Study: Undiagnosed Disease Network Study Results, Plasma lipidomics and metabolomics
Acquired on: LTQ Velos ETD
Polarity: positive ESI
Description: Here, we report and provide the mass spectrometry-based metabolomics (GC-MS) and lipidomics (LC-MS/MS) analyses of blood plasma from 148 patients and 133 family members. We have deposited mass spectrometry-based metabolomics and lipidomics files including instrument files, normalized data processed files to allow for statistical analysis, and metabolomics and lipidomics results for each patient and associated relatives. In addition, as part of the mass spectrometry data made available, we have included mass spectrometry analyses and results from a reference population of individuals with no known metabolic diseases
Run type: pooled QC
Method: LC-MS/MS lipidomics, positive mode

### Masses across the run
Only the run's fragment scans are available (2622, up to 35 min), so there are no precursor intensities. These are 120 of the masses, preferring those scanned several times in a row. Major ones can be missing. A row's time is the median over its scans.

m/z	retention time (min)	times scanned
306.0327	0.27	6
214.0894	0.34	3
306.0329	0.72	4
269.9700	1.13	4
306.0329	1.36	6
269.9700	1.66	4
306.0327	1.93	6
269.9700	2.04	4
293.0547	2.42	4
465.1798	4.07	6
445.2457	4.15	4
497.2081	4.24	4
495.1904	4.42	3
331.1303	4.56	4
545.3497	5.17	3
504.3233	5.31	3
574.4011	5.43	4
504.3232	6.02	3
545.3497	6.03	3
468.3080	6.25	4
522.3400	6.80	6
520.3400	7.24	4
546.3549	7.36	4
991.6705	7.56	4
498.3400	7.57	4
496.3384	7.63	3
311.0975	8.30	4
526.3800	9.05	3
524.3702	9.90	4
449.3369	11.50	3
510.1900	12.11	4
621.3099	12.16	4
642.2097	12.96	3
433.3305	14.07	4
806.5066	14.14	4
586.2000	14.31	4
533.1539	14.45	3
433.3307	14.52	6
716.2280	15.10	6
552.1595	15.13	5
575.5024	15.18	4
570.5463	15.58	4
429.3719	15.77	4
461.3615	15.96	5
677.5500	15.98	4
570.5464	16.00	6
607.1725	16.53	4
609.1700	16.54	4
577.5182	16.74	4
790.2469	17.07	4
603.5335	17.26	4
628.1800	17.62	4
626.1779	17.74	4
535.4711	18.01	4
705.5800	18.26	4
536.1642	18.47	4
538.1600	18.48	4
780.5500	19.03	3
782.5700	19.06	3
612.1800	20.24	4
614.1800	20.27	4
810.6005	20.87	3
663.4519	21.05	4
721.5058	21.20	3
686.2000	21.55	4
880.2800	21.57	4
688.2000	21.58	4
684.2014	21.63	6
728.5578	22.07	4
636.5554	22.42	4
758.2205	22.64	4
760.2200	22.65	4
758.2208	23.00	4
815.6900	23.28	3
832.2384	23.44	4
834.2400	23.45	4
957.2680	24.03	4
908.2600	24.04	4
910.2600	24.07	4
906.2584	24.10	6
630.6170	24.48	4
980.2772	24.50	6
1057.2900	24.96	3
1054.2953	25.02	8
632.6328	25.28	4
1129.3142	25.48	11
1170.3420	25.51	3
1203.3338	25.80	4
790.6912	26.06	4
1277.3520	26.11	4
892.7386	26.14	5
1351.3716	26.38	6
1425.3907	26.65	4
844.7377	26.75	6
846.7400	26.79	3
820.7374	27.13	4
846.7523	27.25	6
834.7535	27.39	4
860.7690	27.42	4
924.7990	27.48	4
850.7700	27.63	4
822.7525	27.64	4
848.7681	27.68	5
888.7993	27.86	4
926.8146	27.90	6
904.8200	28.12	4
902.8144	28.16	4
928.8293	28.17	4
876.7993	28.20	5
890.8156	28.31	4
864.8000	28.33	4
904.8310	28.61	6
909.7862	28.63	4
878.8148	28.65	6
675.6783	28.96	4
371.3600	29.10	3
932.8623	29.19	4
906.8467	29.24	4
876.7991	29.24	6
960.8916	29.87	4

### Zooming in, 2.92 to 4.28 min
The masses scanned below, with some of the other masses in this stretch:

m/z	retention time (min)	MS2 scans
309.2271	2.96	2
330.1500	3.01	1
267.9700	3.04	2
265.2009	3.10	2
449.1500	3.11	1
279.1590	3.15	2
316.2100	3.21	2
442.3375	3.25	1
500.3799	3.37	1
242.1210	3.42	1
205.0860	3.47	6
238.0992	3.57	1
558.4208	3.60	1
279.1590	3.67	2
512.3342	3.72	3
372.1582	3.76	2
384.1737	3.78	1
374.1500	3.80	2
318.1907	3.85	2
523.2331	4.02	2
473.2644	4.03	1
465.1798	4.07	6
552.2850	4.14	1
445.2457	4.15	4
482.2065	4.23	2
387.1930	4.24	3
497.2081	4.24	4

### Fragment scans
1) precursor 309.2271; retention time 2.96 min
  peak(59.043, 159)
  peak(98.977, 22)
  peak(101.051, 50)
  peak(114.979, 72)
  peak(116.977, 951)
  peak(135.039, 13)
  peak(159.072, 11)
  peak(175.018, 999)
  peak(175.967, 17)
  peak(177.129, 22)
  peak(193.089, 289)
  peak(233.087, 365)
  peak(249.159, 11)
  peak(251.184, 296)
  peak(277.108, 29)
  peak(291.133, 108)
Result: Ion formula probably C15H33O6+. A better scan would help confirm this. Much of the strong signal is not assigned to this ion.

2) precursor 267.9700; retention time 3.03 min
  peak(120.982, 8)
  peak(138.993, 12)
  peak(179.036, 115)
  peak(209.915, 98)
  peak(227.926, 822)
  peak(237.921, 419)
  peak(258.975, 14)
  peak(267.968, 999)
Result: Reads as inorganic or metal-containing ion. Confidence 0.80.

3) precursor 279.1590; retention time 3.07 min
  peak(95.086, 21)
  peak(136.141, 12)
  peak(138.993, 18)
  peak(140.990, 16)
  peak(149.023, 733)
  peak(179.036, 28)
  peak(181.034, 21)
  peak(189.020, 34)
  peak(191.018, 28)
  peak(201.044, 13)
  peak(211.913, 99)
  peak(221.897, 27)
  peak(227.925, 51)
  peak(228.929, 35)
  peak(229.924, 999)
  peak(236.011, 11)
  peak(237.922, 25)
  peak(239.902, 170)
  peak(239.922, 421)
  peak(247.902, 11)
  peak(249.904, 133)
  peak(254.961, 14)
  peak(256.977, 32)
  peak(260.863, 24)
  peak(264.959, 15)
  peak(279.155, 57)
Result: Ion formula probably C16H23O4+. Much of the strong signal is not assigned to this ion.

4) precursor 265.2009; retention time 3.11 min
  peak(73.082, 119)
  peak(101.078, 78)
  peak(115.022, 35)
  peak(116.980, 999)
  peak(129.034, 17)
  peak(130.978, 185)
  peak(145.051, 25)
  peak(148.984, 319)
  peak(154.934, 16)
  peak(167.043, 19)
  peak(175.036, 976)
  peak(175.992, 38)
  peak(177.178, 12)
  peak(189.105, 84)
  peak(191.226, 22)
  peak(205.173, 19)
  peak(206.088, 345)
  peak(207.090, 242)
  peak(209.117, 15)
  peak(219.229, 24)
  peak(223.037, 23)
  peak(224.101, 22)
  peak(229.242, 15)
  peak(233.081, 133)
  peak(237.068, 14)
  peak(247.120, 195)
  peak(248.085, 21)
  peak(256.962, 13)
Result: Composition C13H29O5+; not identified further. A better scan would help confirm this. Much of the strong signal is not assigned to this ion.

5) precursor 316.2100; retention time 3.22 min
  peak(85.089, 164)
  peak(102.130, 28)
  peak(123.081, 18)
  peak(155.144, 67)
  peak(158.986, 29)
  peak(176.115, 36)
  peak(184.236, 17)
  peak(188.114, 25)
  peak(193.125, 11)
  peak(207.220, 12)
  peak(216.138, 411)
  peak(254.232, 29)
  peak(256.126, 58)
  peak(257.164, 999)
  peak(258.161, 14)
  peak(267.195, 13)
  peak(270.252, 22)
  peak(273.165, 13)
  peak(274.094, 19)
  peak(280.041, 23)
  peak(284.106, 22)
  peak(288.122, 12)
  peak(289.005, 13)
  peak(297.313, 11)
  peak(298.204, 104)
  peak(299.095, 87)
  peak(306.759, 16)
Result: Ion formula probably C16H30NO5+. A better scan would help confirm this.

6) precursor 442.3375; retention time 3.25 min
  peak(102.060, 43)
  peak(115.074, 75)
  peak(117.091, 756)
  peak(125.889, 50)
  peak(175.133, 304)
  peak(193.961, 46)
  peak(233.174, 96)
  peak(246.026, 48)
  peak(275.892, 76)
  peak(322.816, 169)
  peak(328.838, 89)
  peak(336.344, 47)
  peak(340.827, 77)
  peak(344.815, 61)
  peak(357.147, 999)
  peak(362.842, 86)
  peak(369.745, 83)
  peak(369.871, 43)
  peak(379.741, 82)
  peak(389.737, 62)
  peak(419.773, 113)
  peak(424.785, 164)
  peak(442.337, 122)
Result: Ion formula probably C21H48NO8+.

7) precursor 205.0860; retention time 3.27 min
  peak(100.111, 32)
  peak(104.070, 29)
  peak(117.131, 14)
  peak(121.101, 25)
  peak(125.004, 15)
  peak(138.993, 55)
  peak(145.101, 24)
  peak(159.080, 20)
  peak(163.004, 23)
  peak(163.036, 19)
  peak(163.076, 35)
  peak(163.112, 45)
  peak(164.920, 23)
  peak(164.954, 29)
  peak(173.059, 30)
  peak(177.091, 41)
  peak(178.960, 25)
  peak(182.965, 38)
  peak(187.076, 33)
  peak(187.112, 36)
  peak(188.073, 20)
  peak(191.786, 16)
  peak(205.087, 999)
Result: Composition C12H13O3+; not identified further. A better scan would help confirm this.

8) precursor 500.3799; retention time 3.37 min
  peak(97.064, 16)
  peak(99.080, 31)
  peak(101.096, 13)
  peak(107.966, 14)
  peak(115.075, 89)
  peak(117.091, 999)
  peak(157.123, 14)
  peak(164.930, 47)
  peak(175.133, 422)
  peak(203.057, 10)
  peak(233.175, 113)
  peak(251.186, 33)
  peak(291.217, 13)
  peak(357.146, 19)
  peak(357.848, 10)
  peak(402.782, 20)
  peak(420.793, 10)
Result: [M+NH4]+ of C24H50O9, probably PPG (8), CC(O)COC(C)COC(C)COC(C)COC(C)COC(C)COC(C)COC(C)CO. Confidence 0.79. Class: Organooxygen compounds.
Candidates for C24H50O9 [M+NH4]+, with the chance of each:
  PPG (8), CC(O)COC(C)COC(C)COC(C)COC(C)COC(C)COC(C)COC(C)CO, p=79%
  none of these, p=21%
Peak assignments:
  115.075 C6H11O2+
  117.091 C6H13O2+
  175.133 C9H19O3+
  233.175 C12H25O4+

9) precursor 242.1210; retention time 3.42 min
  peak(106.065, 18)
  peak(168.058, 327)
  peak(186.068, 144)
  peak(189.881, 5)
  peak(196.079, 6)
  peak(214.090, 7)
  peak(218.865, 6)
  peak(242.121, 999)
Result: Ion formula probably C12H20NO2S+. A better scan would help confirm this.

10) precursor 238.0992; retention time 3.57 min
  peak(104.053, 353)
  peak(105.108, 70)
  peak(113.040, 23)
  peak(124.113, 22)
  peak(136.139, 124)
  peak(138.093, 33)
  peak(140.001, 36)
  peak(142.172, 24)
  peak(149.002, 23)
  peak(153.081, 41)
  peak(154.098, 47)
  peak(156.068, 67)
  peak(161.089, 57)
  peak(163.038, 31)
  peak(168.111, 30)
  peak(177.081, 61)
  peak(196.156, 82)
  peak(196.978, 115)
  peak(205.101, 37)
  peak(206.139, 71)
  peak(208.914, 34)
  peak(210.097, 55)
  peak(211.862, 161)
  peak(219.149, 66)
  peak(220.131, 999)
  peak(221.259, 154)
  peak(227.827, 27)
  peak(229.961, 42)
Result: Ion formula probably C13H17ClNO+. Another ion of the same compound would help confirm this. Much of the strong signal is not assigned to this ion.

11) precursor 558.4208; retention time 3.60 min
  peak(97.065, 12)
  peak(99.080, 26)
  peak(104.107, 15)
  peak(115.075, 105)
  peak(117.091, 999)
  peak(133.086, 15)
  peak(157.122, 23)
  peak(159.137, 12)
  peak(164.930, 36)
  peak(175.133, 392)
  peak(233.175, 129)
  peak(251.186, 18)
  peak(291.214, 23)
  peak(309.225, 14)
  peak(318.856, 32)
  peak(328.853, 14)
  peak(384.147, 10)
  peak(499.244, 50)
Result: [M+NH4]+ of C27H56O10; best candidate, uncertain: PPG (9), CC(O)COC(C)COC(C)COC(C)COC(C)COC(C)COC(C)COC(C)COC(C)CO. Confidence 0.67. Class: Organooxygen compounds.
Candidates for C27H56O10 [M+NH4]+, with the chance of each:
  PPG (9), CC(O)COC(C)COC(C)COC(C)COC(C)COC(C)COC(C)COC(C)COC(C)CO, p=67%
  none of these, p=33%
Peak assignments:
  115.075 C6H11O2+
  117.091 C6H13O2+
  175.133 C9H19O3+
  233.175 C12H25O4+

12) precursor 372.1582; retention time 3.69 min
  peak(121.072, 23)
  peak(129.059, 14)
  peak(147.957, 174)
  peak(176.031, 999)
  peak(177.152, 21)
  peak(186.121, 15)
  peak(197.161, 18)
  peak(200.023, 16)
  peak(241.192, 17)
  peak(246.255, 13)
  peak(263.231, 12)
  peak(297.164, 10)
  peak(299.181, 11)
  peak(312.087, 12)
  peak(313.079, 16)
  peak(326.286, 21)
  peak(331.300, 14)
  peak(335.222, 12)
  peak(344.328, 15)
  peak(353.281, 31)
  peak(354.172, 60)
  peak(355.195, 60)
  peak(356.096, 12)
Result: Composition C19H23ClN5O+; not identified further. A better scan would help confirm this. Much of the strong signal is not assigned to this ion.

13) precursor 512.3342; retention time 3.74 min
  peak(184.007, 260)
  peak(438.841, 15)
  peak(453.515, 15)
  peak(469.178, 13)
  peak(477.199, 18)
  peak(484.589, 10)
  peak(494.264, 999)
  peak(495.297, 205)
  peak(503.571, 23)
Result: Ion formula probably C24H51NO8P+. Much of the strong signal is not assigned to this ion.

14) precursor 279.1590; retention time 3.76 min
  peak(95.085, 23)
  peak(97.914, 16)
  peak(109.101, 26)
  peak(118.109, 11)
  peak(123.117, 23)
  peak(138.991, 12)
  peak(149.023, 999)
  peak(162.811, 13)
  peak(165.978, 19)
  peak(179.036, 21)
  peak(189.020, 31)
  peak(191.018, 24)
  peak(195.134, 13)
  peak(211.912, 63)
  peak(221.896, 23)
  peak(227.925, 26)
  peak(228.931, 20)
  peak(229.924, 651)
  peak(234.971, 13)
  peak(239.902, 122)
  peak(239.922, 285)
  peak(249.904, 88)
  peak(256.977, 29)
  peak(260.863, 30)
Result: Likely Dibutyl phthalate, CCCCOC(=O)c1ccccc1C(=O)OCCCC or a close isomer (C16H22O4, [M+H]+).

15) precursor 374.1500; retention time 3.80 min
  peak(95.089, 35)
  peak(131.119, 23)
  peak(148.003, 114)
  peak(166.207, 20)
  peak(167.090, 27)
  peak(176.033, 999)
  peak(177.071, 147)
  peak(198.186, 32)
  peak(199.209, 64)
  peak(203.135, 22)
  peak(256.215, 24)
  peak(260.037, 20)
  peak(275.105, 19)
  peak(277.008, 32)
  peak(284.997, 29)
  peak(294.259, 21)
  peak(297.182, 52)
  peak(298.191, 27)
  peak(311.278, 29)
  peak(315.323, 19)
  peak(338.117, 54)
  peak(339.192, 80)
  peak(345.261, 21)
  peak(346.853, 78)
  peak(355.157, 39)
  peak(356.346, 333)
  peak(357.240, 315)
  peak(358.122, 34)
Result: Ion formula probably C19H21FN3O4+. Confidence 0.66.
Peak assignments:
  176.033 C9H6NO3+ (loss of C10H15FN2O)

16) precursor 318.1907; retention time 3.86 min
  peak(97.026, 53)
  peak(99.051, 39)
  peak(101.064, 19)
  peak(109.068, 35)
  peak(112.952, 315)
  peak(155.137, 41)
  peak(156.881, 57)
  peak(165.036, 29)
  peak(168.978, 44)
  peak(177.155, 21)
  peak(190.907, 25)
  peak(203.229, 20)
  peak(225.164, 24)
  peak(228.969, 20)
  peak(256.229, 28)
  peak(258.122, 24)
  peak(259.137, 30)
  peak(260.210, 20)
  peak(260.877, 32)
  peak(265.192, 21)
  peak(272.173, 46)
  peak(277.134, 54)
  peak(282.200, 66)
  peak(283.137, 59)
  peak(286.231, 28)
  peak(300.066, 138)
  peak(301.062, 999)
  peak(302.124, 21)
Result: Ion formula probably C15H28NO6+. A better scan would help confirm this. Much of the strong signal is not assigned to this ion.

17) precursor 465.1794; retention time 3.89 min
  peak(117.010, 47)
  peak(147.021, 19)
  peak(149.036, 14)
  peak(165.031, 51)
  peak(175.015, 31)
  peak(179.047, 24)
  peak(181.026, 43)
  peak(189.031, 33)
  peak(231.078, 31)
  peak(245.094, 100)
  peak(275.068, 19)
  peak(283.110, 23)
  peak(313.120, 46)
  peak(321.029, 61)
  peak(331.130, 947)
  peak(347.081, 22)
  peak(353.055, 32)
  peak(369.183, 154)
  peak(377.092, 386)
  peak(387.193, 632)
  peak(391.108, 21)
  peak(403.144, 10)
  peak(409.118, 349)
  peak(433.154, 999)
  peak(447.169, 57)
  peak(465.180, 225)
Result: Candidate ion formulas, none certain: C20H35O8P2+, score 0.66. Top candidate: [M+H]+ of C20H34O8P2. Under C20H35O8P2+: fragment formulas: 447.169 C20H33O7P2+, 433.154 C19H31O7P2+, 409.118 C16H27O8P2+, 377.092 C15H23O7P2+, 369.183 C19H30O5P+, 321.029 C11H15O7P2+, 313.120 C15H22O5P+, 245.094 C11H18O4P+, 181.026 C5H10O5P+, 165.031 C5H10O4P+. Precursor loses CH4O to 433.154, C4H8 to 409.118.

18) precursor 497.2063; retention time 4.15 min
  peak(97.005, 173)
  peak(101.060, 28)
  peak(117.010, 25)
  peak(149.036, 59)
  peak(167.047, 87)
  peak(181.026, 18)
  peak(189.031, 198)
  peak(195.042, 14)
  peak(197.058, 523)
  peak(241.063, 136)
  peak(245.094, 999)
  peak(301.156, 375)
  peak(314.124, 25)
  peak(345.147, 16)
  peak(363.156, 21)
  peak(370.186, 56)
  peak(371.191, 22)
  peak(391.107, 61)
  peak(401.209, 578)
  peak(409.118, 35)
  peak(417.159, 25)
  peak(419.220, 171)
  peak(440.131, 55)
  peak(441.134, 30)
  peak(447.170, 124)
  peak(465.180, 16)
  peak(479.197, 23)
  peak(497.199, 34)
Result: Ion formula probably C21H39O9P2+. Confidence 0.51.
Peak assignments:
  97.005 CH6O3P+
  149.036 C5H10O3P+
  167.047 C5H12O4P+
  189.031 C7H10O4P+
  197.058 C6H14O5P+
  241.063 C11H14O4P+
  245.094 C11H18O4P+
  301.156 C15H26O4P+ (loss of C6H13O5P)
  401.209 C20H34O6P+ (loss of CH5O3P)
  447.170 C20H33O7P2+

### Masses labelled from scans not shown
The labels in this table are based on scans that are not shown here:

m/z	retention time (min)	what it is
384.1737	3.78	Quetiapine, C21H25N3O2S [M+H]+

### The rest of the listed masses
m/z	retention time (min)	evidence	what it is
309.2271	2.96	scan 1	tentatively C15H33O6+ (the spectrum may be mixed)
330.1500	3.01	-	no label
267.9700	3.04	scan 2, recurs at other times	probably an inorganic or metal-containing ion (perhaps background, or a peak's tail)
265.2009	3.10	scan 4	probably C13H29O5+ (the spectrum may be mixed)
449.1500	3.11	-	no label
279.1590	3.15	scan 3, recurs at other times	tentatively C16H23O4+ (the spectrum may be mixed) (perhaps background, or a peak's tail)
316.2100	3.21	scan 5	tentatively C16H30NO5+
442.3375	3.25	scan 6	tentatively C21H48NO8+
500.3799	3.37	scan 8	likely PPG (8), C24H50O9 [M+NH4]+, usually a lab contaminant
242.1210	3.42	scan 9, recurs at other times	tentatively C12H20NO2S+ (perhaps background, or a peak's tail)
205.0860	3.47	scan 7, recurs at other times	probably C12H13O3+ (perhaps background, or a peak's tail)
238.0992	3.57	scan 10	tentatively C13H17ClNO+ (the spectrum may be mixed)
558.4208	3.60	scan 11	tentatively PPG (9), C27H56O10 [M+NH4]+, usually a lab contaminant
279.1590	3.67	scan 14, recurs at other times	likely Dibutyl phthalate or an isomer, C16H22O4 [M+H]+, usually a lab contaminant (perhaps background, or a peak's tail)
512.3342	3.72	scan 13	tentatively C24H51NO8P+ (the spectrum may be mixed)
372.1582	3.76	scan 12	probably C19H23ClN5O+ (the spectrum may be mixed)
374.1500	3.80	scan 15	tentatively C19H21FN3O4+
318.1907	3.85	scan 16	tentatively C15H28NO6+ (the spectrum may be mixed)
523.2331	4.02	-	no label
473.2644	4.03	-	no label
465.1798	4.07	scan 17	no label
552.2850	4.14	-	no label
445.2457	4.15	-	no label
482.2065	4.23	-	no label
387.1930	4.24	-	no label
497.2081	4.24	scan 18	tentatively C21H39O9P2+